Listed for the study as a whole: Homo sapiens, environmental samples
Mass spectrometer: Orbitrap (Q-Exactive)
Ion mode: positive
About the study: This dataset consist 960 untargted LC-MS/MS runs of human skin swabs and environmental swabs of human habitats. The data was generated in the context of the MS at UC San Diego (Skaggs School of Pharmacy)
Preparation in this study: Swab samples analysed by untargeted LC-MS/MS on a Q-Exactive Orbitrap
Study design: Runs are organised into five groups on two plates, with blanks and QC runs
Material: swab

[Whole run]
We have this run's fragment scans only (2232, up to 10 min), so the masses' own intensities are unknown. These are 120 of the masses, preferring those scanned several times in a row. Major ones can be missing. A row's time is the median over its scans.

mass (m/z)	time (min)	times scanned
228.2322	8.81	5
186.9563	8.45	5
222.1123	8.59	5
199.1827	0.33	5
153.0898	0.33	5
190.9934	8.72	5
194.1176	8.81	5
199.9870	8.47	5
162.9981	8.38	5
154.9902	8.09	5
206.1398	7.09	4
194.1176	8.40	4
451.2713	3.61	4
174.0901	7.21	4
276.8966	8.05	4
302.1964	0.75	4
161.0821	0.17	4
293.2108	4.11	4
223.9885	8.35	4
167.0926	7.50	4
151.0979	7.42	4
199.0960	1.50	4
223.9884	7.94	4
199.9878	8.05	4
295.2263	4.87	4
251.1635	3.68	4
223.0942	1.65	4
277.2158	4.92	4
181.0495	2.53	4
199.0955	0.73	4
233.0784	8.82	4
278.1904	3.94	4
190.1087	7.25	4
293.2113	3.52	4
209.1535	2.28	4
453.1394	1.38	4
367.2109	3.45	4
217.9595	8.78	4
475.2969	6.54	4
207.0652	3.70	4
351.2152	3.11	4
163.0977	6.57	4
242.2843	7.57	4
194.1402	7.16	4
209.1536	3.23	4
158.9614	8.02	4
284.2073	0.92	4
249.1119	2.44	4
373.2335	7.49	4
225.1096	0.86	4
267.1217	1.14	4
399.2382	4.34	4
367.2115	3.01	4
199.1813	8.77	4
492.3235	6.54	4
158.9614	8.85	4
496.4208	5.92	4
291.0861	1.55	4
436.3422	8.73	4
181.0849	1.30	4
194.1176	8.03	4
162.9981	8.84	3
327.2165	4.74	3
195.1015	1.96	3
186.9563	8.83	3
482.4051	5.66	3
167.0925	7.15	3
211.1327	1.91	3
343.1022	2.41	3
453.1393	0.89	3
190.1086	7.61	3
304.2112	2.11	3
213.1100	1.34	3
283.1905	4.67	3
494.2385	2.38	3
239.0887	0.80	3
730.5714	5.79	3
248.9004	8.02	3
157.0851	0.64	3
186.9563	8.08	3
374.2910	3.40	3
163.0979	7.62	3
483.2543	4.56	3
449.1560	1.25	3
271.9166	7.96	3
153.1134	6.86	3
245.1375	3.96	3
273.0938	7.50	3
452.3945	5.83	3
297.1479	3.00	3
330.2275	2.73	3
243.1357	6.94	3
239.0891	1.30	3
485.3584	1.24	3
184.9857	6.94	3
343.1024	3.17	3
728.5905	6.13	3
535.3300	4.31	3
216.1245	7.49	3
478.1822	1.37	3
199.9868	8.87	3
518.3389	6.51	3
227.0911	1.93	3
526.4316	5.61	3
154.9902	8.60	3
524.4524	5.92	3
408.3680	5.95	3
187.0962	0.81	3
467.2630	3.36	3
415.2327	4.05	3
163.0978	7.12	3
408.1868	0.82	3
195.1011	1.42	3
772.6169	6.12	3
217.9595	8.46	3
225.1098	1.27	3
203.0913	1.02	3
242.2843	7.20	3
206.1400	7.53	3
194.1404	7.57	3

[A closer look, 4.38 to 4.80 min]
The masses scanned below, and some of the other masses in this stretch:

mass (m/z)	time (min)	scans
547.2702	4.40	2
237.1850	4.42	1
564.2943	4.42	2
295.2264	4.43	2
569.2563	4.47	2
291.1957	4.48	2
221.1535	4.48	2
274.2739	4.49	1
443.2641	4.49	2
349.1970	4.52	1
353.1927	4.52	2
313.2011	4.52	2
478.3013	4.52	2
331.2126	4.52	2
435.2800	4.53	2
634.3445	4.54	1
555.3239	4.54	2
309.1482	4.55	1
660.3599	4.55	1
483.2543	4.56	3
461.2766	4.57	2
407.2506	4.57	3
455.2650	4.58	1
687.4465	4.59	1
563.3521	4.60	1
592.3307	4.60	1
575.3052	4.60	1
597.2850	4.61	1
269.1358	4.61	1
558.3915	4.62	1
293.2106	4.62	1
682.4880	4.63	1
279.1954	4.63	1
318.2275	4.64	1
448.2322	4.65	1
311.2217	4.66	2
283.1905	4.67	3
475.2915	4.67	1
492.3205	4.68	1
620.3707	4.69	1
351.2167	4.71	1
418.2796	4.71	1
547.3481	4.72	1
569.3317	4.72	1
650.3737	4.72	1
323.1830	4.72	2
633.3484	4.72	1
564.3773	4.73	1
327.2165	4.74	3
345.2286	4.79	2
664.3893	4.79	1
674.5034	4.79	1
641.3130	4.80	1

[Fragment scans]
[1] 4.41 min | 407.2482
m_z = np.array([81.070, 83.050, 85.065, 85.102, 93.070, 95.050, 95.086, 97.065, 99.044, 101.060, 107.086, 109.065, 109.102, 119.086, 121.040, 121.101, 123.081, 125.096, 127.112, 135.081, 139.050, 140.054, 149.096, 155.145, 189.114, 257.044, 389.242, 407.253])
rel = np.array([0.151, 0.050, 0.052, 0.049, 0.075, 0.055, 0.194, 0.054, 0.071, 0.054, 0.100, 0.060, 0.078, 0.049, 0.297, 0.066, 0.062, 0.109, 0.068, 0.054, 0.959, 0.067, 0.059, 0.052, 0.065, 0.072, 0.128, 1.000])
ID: Low-mass fragments fit 139.050 C6H7N2O2+, 127.112 C8H15O+, 121.101 C9H13+, 119.086 C9H11+, 109.102 C8H13+, 109.065 C7H9O+, 107.086 C8H11+, 101.060 C5H9O2+, 99.044 C5H7O2+, 97.065 C6H9O+, 95.086 C7H11+, 95.050 C6H7O+, 93.070 C7H9+, 85.102 C6H13+, 85.065 C5H9O+, 83.050 C5H7O+, 81.070 C6H9+.

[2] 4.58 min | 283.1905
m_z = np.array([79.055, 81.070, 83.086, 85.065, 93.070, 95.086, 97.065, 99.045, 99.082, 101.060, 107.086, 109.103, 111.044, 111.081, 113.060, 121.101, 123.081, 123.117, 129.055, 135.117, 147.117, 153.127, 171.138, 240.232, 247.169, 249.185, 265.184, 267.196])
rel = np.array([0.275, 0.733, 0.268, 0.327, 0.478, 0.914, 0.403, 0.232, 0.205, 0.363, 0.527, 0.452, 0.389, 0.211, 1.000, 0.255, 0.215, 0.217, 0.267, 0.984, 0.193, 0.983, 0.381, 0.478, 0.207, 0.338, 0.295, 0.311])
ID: Ion formula C16H27O4+; adduct and structure open. Confidence 0.98.
Annotated peaks: m/z 247.169 C16H23O2+ (loss of 2 H2O); m/z 171.138 C10H19O2+; m/z 153.127 C10H17O+; m/z 147.117 C11H15+; m/z 135.117 C10H15+; m/z 129.055 C6H9O3+; m/z 123.117 C9H15+; m/z 121.101 C9H13+; m/z 113.060 C6H9O2+; m/z 111.081 C7H11O+; m/z 111.044 C6H7O2+; m/z 107.086 C8H11+; m/z 101.060 C5H9O2+; m/z 99.045 C5H7O2+; m/z 97.065 C6H9O+; m/z 95.086 C7H11+; m/z 93.070 C7H9+; m/z 85.065 C5H9O+; m/z 83.086 C6H11+; m/z 81.070 C6H9+; m/z 79.055 C6H7+

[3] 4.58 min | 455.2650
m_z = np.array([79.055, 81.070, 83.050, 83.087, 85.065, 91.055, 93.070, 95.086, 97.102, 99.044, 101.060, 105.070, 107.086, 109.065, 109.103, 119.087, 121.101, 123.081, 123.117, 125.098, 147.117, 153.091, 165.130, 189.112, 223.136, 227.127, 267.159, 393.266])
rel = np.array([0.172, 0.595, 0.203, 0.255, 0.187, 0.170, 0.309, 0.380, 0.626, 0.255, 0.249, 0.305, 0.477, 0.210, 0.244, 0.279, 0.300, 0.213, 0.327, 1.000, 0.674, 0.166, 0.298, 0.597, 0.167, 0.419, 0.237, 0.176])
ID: Ion formula C24H39O8+; adduct and structure open. Confidence 0.95.
Annotated peaks: m/z 393.266 C23H37O5+ (loss of CH2O3); m/z 267.159 C15H23O4+; m/z 227.127 C12H19O4+; m/z 189.112 C9H17O4+; m/z 153.091 C9H13O2+; m/z 147.117 C11H15+; m/z 123.117 C9H15+; m/z 121.101 C9H13+; m/z 109.065 C7H9O+; m/z 107.086 C8H11+; m/z 105.070 C8H9+; m/z 101.060 C5H9O2+; m/z 99.044 C5H7O2+; m/z 97.102 C7H13+; m/z 95.086 C7H11+; m/z 93.070 C7H9+; m/z 91.055 C7H7+; m/z 85.065 C5H9O+; m/z 83.050 C5H7O+; m/z 81.070 C6H9+; m/z 79.055 C6H7+

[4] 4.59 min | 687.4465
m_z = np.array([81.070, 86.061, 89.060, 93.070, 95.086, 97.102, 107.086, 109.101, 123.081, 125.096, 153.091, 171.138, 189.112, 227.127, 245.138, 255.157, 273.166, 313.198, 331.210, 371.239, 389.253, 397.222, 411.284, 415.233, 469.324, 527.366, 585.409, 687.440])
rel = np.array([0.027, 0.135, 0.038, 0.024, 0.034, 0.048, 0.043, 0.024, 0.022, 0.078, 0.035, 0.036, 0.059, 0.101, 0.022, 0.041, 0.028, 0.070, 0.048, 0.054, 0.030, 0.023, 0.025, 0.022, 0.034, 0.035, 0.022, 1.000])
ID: Low-mass fragments fit 109.101 C8H13+, 107.086 C8H11+, 97.102 C7H13+, 95.086 C7H11+, 93.070 C7H9+, 89.060 C4H9O2+, 86.061 C4H8NO+, 81.070 C6H9+. Possible markers: 89.060 (polyethylene glycol unit).

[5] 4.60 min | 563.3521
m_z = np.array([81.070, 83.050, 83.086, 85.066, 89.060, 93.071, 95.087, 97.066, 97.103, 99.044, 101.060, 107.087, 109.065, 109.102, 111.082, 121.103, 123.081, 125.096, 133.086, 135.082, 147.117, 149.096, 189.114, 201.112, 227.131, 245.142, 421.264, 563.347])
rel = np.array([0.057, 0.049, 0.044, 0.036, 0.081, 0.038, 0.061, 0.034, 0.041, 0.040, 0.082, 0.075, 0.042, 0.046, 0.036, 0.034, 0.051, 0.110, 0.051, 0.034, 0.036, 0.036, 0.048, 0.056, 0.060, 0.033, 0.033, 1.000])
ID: Low-mass fragments fit 147.117 C11H15+, 109.102 C8H13+, 109.065 C7H9O+, 101.060 C5H9O2+, 99.044 C5H7O2+, 89.060 C4H9O2+, 83.086 C6H11+, 83.050 C5H7O+, 81.070 C6H9+. Possible markers: 89.060 (polyethylene glycol unit).

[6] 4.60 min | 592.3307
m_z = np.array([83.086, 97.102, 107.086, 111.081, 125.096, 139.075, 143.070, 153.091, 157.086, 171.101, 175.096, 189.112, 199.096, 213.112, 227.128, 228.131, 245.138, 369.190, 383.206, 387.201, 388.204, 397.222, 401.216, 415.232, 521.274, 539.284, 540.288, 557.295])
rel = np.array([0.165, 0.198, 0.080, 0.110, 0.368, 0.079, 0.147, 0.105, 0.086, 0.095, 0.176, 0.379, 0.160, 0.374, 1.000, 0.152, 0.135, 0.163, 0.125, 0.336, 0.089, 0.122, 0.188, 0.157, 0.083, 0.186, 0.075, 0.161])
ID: Best ion formula, uncertain: C28H50NO12+.
Annotated peaks: m/z 557.295 C28H45O11+ (loss of H2O + NH3); m/z 539.284 C28H43O10+ (loss of 2 H2O + NH3); m/z 521.274 C28H41O9+; m/z 415.232 C21H35O8+; m/z 401.216 C20H33O8+; m/z 397.222 C21H33O7+; m/z 387.201 C19H31O8+; m/z 383.206 C20H31O7+; m/z 369.190 C19H29O7+; m/z 245.138 C12H21O5+; m/z 227.128 C12H19O4+; m/z 213.112 C11H17O4+; m/z 199.096 C10H15O4+; m/z 189.112 C9H17O4+; m/z 175.096 C8H15O4+; m/z 171.101 C9H15O3+; m/z 157.086 C8H13O3+; m/z 153.091 C9H13O2+; m/z 143.070 C7H11O3+; m/z 139.075 C8H11O2+; m/z 111.081 C7H11O+; m/z 107.086 C8H11+; m/z 97.102 C7H13+; m/z 83.086 C6H11+

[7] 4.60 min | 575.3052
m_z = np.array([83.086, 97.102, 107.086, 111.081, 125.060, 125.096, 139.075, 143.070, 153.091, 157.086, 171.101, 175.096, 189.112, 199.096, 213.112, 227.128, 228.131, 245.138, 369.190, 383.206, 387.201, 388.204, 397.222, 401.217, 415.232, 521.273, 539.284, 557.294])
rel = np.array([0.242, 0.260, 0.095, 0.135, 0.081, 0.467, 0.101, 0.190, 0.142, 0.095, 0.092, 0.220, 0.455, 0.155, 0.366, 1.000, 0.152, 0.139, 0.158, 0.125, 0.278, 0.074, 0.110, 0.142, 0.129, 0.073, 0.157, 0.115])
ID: Best ion formula, uncertain: C28H47O12+.
Annotated peaks: m/z 557.294 C28H45O11+ (loss of H2O); m/z 539.284 C28H43O10+ (loss of 2 H2O); m/z 521.273 C28H41O9+ (loss of 3 H2O); m/z 415.232 C21H35O8+; m/z 401.217 C20H33O8+; m/z 397.222 C21H33O7+; m/z 387.201 C19H31O8+; m/z 383.206 C20H31O7+; m/z 369.190 C19H29O7+; m/z 245.138 C12H21O5+; m/z 227.128 C12H19O4+; m/z 213.112 C11H17O4+; m/z 199.096 C10H15O4+; m/z 189.112 C9H17O4+; m/z 175.096 C8H15O4+; m/z 171.101 C9H15O3+; m/z 157.086 C8H13O3+; m/z 153.091 C9H13O2+; m/z 143.070 C7H11O3+; m/z 139.075 C8H11O2+; m/z 125.060 C7H9O2+; m/z 111.081 C7H11O+; m/z 107.086 C8H11+; m/z 97.102 C7H13+; m/z 83.086 C6H11+

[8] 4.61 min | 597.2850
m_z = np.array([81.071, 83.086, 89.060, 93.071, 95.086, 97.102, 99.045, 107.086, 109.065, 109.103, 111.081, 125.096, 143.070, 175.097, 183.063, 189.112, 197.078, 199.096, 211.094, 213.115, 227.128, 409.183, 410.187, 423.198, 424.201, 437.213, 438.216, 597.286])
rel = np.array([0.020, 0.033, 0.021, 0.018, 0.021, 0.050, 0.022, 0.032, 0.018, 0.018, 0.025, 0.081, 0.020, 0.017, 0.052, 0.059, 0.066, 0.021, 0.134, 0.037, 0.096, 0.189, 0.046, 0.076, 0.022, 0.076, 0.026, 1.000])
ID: Best ion formula, uncertain: C28H46NaO12+.
Annotated peaks: m/z 597.286 C28H46NaO12+ precursor; m/z 437.213 C21H34NaO8+; m/z 423.198 C20H32NaO8+; m/z 409.183 C19H30NaO8+; m/z 227.128 C12H19O4+; m/z 211.094 C9H16NaO4+; m/z 199.096 C10H15O4+; m/z 197.078 C8H14NaO4+; m/z 189.112 C9H17O4+; m/z 183.063 C7H12NaO4+; m/z 175.097 C8H15O4+; m/z 143.070 C7H11O3+; m/z 111.081 C7H11O+; m/z 109.065 C7H9O+; m/z 107.086 C8H11+; m/z 99.045 C5H7O2+; m/z 97.102 C7H13+; m/z 95.086 C7H11+; m/z 89.060 C4H9O2+; m/z 83.086 C6H11+

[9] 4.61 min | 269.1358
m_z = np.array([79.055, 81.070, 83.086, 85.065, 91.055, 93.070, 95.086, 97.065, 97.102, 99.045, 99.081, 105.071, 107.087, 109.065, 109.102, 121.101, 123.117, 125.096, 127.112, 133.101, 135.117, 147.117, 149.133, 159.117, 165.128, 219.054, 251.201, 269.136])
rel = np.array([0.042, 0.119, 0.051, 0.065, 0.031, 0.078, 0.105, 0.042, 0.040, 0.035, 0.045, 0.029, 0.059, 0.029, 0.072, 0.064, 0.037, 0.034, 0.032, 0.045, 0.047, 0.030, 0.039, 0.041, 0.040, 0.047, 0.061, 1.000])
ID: Best ion formula, uncertain: C12H22NaO5+. Confidence 0.56.
Annotated peaks: m/z 269.136 C12H22NaO5+ precursor; m/z 165.128 C11H17O+; m/z 149.133 C11H17+; m/z 147.117 C11H15+; m/z 135.117 C10H15+; m/z 133.101 C10H13+; m/z 127.112 C8H15O+; m/z 123.117 C9H15+; m/z 121.101 C9H13+; m/z 109.102 C8H13+; m/z 109.065 C7H9O+; m/z 99.081 C6H11O+; m/z 99.045 C5H7O2+; m/z 97.102 C7H13+; m/z 97.065 C6H9O+; m/z 95.086 C7H11+; m/z 93.070 C7H9+; m/z 91.055 C7H7+; m/z 85.065 C5H9O+; m/z 83.086 C6H11+; m/z 81.070 C6H9+; m/z 79.055 C6H7+

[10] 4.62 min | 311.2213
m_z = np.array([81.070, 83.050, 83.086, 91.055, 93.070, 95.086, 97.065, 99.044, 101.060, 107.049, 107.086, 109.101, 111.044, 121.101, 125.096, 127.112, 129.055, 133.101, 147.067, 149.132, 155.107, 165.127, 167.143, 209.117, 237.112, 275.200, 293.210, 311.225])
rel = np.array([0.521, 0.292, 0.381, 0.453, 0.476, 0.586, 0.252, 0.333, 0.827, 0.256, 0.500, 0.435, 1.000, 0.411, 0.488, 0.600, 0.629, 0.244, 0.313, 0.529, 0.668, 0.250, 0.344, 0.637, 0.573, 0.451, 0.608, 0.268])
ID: Ion formula C18H31O4+; adduct and structure open. Confidence 1.00.
Annotated peaks: m/z 311.225 C18H31O4+ precursor; m/z 293.210 C18H29O3+ (loss of H2O); m/z 275.200 C18H27O2+ (loss of 2 H2O); m/z 209.117 C12H17O3+; m/z 167.143 C11H19O+; m/z 165.127 C11H17O+; m/z 155.107 C9H15O2+; m/z 149.132 C11H17+; m/z 133.101 C10H13+; m/z 129.055 C6H9O3+; m/z 127.112 C8H15O+; m/z 121.101 C9H13+; m/z 111.044 C6H7O2+; m/z 109.101 C8H13+; m/z 107.086 C8H11+; m/z 107.049 C7H7O+; m/z 101.060 C5H9O2+; m/z 99.044 C5H7O2+; m/z 97.065 C6H9O+; m/z 95.086 C7H11+; m/z 93.070 C7H9+; m/z 91.055 C7H7+; m/z 83.086 C6H11+; m/z 83.050 C5H7O+; m/z 81.070 C6H9+

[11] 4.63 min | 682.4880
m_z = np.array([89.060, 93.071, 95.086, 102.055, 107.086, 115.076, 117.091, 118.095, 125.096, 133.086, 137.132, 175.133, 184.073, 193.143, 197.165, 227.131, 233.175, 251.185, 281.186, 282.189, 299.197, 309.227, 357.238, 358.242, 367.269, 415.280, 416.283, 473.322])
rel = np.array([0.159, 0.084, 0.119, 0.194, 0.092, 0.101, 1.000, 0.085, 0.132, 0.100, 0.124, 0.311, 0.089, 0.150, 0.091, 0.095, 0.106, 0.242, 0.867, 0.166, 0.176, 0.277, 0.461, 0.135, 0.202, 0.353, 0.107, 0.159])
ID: Low-mass fragments fit 137.132 C10H17+, 117.091 C6H13O2+, 115.076 C6H11O2+, 107.086 C8H11+, 102.055 C4H8NO2+, 95.086 C7H11+, 93.071 C7H9+, 89.060 C4H9O2+. Possible markers: 89.060 (polyethylene glycol unit).

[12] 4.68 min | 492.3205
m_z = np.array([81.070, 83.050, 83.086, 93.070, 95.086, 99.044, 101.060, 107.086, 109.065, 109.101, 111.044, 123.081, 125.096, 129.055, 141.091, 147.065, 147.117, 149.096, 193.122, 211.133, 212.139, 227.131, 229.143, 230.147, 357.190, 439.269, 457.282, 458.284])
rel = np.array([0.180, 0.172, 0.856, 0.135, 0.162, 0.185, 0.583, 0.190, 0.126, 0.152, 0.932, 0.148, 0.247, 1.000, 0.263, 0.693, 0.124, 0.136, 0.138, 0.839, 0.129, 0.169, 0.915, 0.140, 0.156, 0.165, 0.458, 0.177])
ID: Low-mass fragments fit 147.117 C11H15+, 111.044 C6H7O2+, 109.101 C8H13+, 109.065 C7H9O+, 107.086 C8H11+, 101.060 C5H9O2+, 99.044 C5H7O2+, 95.086 C7H11+, 93.070 C7H9+, 83.086 C6H11+, 83.050 C5H7O+, 81.070 C6H9+.

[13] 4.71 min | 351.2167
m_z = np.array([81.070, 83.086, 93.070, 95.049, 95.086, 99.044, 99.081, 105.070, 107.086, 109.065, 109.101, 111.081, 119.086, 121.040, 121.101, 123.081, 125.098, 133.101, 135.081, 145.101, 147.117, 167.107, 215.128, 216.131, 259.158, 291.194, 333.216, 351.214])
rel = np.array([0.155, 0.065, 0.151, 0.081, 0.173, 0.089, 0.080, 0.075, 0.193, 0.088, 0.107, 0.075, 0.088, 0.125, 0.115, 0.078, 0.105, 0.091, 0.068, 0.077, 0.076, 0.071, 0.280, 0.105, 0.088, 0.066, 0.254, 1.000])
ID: Low-mass fragments fit 147.117 C11H15+, 145.101 C11H13+, 133.101 C10H13+, 121.101 C9H13+, 119.086 C9H11+, 111.081 C7H11O+, 109.101 C8H13+, 109.065 C7H9O+, 107.086 C8H11+, 105.070 C8H9+, 99.081 C6H11O+, 99.044 C5H7O2+, 95.086 C7H11+, 95.049 C6H7O+, 93.070 C7H9+, 83.086 C6H11+, 81.070 C6H9+.

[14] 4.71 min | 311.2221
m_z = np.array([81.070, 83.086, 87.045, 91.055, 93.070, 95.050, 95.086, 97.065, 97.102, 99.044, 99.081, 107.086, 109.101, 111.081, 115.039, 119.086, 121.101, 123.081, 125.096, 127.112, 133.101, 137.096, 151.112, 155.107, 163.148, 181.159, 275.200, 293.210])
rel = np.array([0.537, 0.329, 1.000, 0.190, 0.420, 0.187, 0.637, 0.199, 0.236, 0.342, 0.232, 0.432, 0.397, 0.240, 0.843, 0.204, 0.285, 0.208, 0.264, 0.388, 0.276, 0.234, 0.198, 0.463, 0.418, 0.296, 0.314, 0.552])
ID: Ion formula C18H31O4+; adduct and structure open. Confidence 1.00.
Annotated peaks: m/z 293.210 C18H29O3+ (loss of H2O); m/z 275.200 C18H27O2+ (loss of 2 H2O); m/z 181.159 C12H21O+; m/z 163.148 C12H19+; m/z 155.107 C9H15O2+; m/z 151.112 C10H15O+; m/z 137.096 C9H13O+; m/z 133.101 C10H13+; m/z 127.112 C8H15O+; m/z 121.101 C9H13+; m/z 119.086 C9H11+; m/z 115.039 C5H7O3+; m/z 111.081 C7H11O+; m/z 109.101 C8H13+; m/z 107.086 C8H11+; m/z 99.081 C6H11O+; m/z 99.044 C5H7O2+; m/z 97.102 C7H13+; m/z 97.065 C6H9O+; m/z 95.086 C7H11+; m/z 95.050 C6H7O+; m/z 93.070 C7H9+; m/z 91.055 C7H7+; m/z 87.045 C4H7O2+; m/z 83.086 C6H11+; m/z 81.070 C6H9+

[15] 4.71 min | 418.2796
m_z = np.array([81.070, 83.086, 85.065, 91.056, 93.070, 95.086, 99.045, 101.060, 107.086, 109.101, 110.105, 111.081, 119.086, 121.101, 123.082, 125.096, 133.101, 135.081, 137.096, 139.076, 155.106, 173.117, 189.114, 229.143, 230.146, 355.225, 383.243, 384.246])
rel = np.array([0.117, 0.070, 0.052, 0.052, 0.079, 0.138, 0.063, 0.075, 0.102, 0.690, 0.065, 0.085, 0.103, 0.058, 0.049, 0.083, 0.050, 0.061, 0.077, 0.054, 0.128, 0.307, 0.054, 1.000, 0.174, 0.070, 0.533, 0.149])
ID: Best ion formula, uncertain: C21H40NO7+.
Annotated peaks: m/z 383.243 C21H35O6+ (loss of H2O + NH3); m/z 229.143 C12H21O4+; m/z 173.117 C9H17O3+; m/z 155.106 C9H15O2+; m/z 139.076 C8H11O2+; m/z 137.096 C9H13O+; m/z 133.101 C10H13+; m/z 121.101 C9H13+; m/z 119.086 C9H11+; m/z 111.081 C7H11O+; m/z 109.101 C8H13+; m/z 107.086 C8H11+; m/z 101.060 C5H9O2+; m/z 99.045 C5H7O2+; m/z 95.086 C7H11+; m/z 93.070 C7H9+; m/z 85.065 C5H9O+; m/z 83.086 C6H11+; m/z 81.070 C6H9+

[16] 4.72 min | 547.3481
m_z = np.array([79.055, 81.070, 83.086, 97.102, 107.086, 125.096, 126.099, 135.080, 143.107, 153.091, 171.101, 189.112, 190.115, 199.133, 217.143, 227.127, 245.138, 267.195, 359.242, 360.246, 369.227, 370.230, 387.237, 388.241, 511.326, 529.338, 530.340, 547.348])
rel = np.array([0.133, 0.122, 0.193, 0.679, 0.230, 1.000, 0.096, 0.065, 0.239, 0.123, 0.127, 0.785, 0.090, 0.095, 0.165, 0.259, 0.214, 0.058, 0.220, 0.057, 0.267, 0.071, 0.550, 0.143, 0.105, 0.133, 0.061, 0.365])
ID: Likely formula C28H50O10 ([M+H]+, ion C28H51O10+). Confidence 0.85.
Annotated peaks: m/z 547.348 C28H51O10+ precursor; m/z 529.338 C28H49O9+ (loss of H2O); m/z 511.326 C28H47O8+ (loss of 2 H2O); m/z 387.237 C20H35O7+; m/z 369.227 C20H33O6+; m/z 359.242 C19H35O6+; m/z 267.195 C16H27O3+; m/z 245.138 C12H21O5+; m/z 227.127 C12H19O4+; m/z 217.143 C11H21O4+; m/z 199.133 C11H19O3+; m/z 189.112 C9H17O4+; m/z 171.101 C9H15O3+; m/z 153.091 C9H13O2+; m/z 143.107 C8H15O2+; m/z 107.086 C8H11+; m/z 97.102 C7H13+; m/z 83.086 C6H11+; m/z 81.070 C6H9+; m/z 79.055 C6H7+

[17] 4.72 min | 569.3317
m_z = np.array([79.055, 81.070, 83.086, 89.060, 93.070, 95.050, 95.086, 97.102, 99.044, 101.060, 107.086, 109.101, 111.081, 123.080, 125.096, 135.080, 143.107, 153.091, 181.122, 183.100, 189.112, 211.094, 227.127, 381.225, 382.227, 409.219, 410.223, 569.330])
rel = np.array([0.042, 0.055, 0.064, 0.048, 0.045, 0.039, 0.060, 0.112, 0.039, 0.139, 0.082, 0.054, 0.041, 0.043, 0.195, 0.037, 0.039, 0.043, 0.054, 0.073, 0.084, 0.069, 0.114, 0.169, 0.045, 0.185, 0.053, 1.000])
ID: Elutes with scan 16, and together they fit one molecule, C28H50O10, as [M+H]+ there and [M+Na]+ here. The ion is then C28H50NaO10+.
Annotated peaks: m/z 569.330 C28H50NaO10+ precursor; m/z 409.219 C20H34NaO7+; m/z 381.225 C19H34NaO6+; m/z 227.127 C12H19O4+; m/z 211.094 C9H16NaO4+; m/z 189.112 C9H17O4+; m/z 183.100 C8H16NaO3+; m/z 181.122 C11H17O2+; m/z 153.091 C9H13O2+; m/z 143.107 C8H15O2+; m/z 111.081 C7H11O+; m/z 109.101 C8H13+; m/z 107.086 C8H11+; m/z 101.060 C5H9O2+; m/z 99.044 C5H7O2+; m/z 97.102 C7H13+; m/z 95.086 C7H11+; m/z 93.070 C7H9+; m/z 89.060 C4H9O2+; m/z 83.086 C6H11+; m/z 81.070 C6H9+; m/z 79.055 C6H7+

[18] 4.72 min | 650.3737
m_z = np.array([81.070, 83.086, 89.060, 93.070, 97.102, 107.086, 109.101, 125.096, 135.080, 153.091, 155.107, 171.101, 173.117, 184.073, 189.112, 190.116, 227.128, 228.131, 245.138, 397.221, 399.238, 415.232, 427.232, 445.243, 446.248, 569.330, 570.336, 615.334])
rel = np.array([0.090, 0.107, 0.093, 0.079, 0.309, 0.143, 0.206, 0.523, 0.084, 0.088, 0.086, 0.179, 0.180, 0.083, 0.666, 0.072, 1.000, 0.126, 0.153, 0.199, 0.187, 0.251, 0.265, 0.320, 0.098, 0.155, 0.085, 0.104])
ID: Best ion formula, uncertain: C31H56NO13+.
Annotated peaks: m/z 569.330 C30H49O10+; m/z 445.243 C22H37O9+; m/z 427.232 C22H35O8+; m/z 415.232 C21H35O8+; m/z 399.238 C21H35O7+; m/z 397.221 C21H33O7+; m/z 245.138 C12H21O5+; m/z 227.128 C12H19O4+; m/z 189.112 C9H17O4+; m/z 173.117 C9H17O3+; m/z 171.101 C9H15O3+; m/z 155.107 C9H15O2+; m/z 153.091 C9H13O2+; m/z 109.101 C8H13+; m/z 107.086 C8H11+; m/z 97.102 C7H13+; m/z 93.070 C7H9+; m/z 89.060 C4H9O2+; m/z 83.086 C6H11+; m/z 81.070 C6H9+

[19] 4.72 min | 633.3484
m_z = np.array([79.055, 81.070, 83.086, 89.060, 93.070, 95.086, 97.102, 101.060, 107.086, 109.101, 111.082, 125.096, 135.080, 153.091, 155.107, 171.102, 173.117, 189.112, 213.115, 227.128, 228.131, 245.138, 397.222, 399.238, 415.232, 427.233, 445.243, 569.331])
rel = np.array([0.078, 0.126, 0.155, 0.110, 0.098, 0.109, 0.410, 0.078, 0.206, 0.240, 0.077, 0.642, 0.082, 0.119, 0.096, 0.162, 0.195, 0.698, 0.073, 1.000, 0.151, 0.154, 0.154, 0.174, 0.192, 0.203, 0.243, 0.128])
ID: Best ion formula, uncertain: C31H53O13+. Another ion of the same compound would help confirm this. Confidence 0.51.
Annotated peaks: m/z 569.331 C30H49O10+ (loss of CH2O2 + H2O); m/z 445.243 C22H37O9+; m/z 427.233 C22H35O8+; m/z 415.232 C21H35O8+; m/z 399.238 C21H35O7+; m/z 397.222 C21H33O7+; m/z 245.138 C12H21O5+; m/z 227.128 C12H19O4+; m/z 189.112 C9H17O4+; m/z 173.117 C9H17O3+; m/z 171.102 C9H15O3+; m/z 155.107 C9H15O2+; m/z 153.091 C9H13O2+; m/z 109.101 C8H13+; m/z 107.086 C8H11+; m/z 101.060 C5H9O2+; m/z 97.102 C7H13+; m/z 95.086 C7H11+; m/z 93.070 C7H9+; m/z 89.060 C4H9O2+; m/z 83.086 C6H11+; m/z 81.070 C6H9+; m/z 79.055 C6H7+

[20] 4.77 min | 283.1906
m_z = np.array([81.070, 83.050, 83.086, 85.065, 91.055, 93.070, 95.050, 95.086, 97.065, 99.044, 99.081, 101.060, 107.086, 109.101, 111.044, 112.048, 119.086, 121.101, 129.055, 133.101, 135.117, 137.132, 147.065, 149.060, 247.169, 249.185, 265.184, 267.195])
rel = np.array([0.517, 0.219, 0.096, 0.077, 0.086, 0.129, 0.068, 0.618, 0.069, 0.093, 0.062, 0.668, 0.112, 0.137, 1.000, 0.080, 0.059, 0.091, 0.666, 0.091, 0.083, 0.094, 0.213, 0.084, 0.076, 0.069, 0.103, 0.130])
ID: Likely formula C16H26O4 ([M+H]+, ion C16H27O4+). Confidence 0.77.
Candidates for C16H26O4 [M+H]+, with the chance of each: CCCCCC=CC=CCOC(=O)CCCCC(=O)O (in silico) (0.10); 6-(3,7-dimethylocta-2,6-dienoxy)-6-oxohexanoic acid, CC(C)=CCCC(C)=CCOC(=O)CCCCC(=O)O (0.06); none of these (0.84)
Annotated peaks: m/z 247.169 C16H23O2+ (loss of 2 H2O); m/z 149.060 C9H9O2+; m/z 147.065 C6H11O4+; m/z 137.132 C10H17+; m/z 135.117 C10H15+; m/z 133.101 C10H13+; m/z 129.055 C6H9O3+; m/z 121.101 C9H13+; m/z 119.086 C9H11+; m/z 111.044 C6H7O2+; m/z 109.101 C8H13+; m/z 107.086 C8H11+; m/z 101.060 C5H9O2+; m/z 99.081 C6H11O+; m/z 99.044 C5H7O2+; m/z 97.065 C6H9O+; m/z 95.086 C7H11+; m/z 95.050 C6H7O+; m/z 93.070 C7H9+; m/z 91.055 C7H7+; m/z 85.065 C5H9O+; m/z 83.086 C6H11+; m/z 83.050 C5H7O+; m/z 81.070 C6H9+

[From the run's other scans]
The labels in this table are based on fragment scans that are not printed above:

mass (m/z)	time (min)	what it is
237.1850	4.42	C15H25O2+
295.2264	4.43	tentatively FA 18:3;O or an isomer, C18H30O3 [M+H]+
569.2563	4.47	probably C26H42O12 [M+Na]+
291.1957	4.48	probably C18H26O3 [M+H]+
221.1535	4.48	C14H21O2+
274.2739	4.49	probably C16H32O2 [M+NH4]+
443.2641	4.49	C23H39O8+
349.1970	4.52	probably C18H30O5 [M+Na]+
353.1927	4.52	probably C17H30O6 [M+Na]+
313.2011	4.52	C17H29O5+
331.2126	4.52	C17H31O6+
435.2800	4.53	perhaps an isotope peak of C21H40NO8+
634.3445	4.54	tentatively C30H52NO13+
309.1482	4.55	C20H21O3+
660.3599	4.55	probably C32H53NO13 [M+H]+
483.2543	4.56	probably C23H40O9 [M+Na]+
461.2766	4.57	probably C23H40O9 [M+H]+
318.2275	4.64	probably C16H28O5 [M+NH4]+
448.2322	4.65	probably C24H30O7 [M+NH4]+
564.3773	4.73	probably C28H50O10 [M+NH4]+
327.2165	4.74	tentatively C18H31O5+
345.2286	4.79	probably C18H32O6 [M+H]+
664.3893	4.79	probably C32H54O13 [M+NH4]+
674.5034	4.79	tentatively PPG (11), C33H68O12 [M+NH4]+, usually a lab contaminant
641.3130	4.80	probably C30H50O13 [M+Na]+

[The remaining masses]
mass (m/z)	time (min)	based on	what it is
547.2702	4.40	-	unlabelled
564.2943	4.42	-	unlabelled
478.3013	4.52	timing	probably [M+NH4]+ of the molecule that gives 461.2766 (C23H40O9)
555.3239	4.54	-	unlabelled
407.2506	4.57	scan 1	unlabelled
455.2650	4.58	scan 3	C24H39O8+
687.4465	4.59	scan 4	unlabelled
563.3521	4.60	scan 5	unlabelled
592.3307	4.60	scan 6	tentatively C28H50NO12+
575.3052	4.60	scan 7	tentatively C28H47O12+
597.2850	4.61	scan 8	tentatively C28H46NaO12+
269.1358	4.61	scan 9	tentatively C12H22NaO5+
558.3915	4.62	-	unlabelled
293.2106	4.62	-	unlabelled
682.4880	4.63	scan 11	unlabelled
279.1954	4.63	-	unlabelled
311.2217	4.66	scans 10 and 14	C18H31O4+
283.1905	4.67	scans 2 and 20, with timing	probably [M+H-H2O]+ of the molecule that gives 318.2275 (C16H28O5)
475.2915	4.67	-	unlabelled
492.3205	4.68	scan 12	unlabelled
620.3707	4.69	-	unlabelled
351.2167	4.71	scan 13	unlabelled
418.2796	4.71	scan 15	tentatively C21H40NO7+
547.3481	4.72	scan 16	probably C28H50O10 [M+H]+
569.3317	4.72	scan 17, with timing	probably [M+Na]+ of the molecule that gives 547.3481 (C28H50O10)
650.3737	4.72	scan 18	tentatively C31H56NO13+
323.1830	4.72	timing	probably [M+Na]+ of the molecule that gives 318.2275 (C16H28O5)
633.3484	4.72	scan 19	tentatively C31H53O13+

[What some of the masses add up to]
- At 4.57 min, 2 masses probably come from one molecule, C23H40O9: 461.2766 [M+H]+ and 478.3013 [M+NH4]+.
- At 4.64 min, 3 masses probably come from one molecule, C16H28O5: 318.2275 [M+NH4]+, 323.1830 [M+Na]+ and 283.1905 [M+H-H2O]+.
- At 4.72 min, 2 masses probably come from one molecule, C28H50O10: 547.3481 [M+H]+ and 569.3317 [M+Na]+.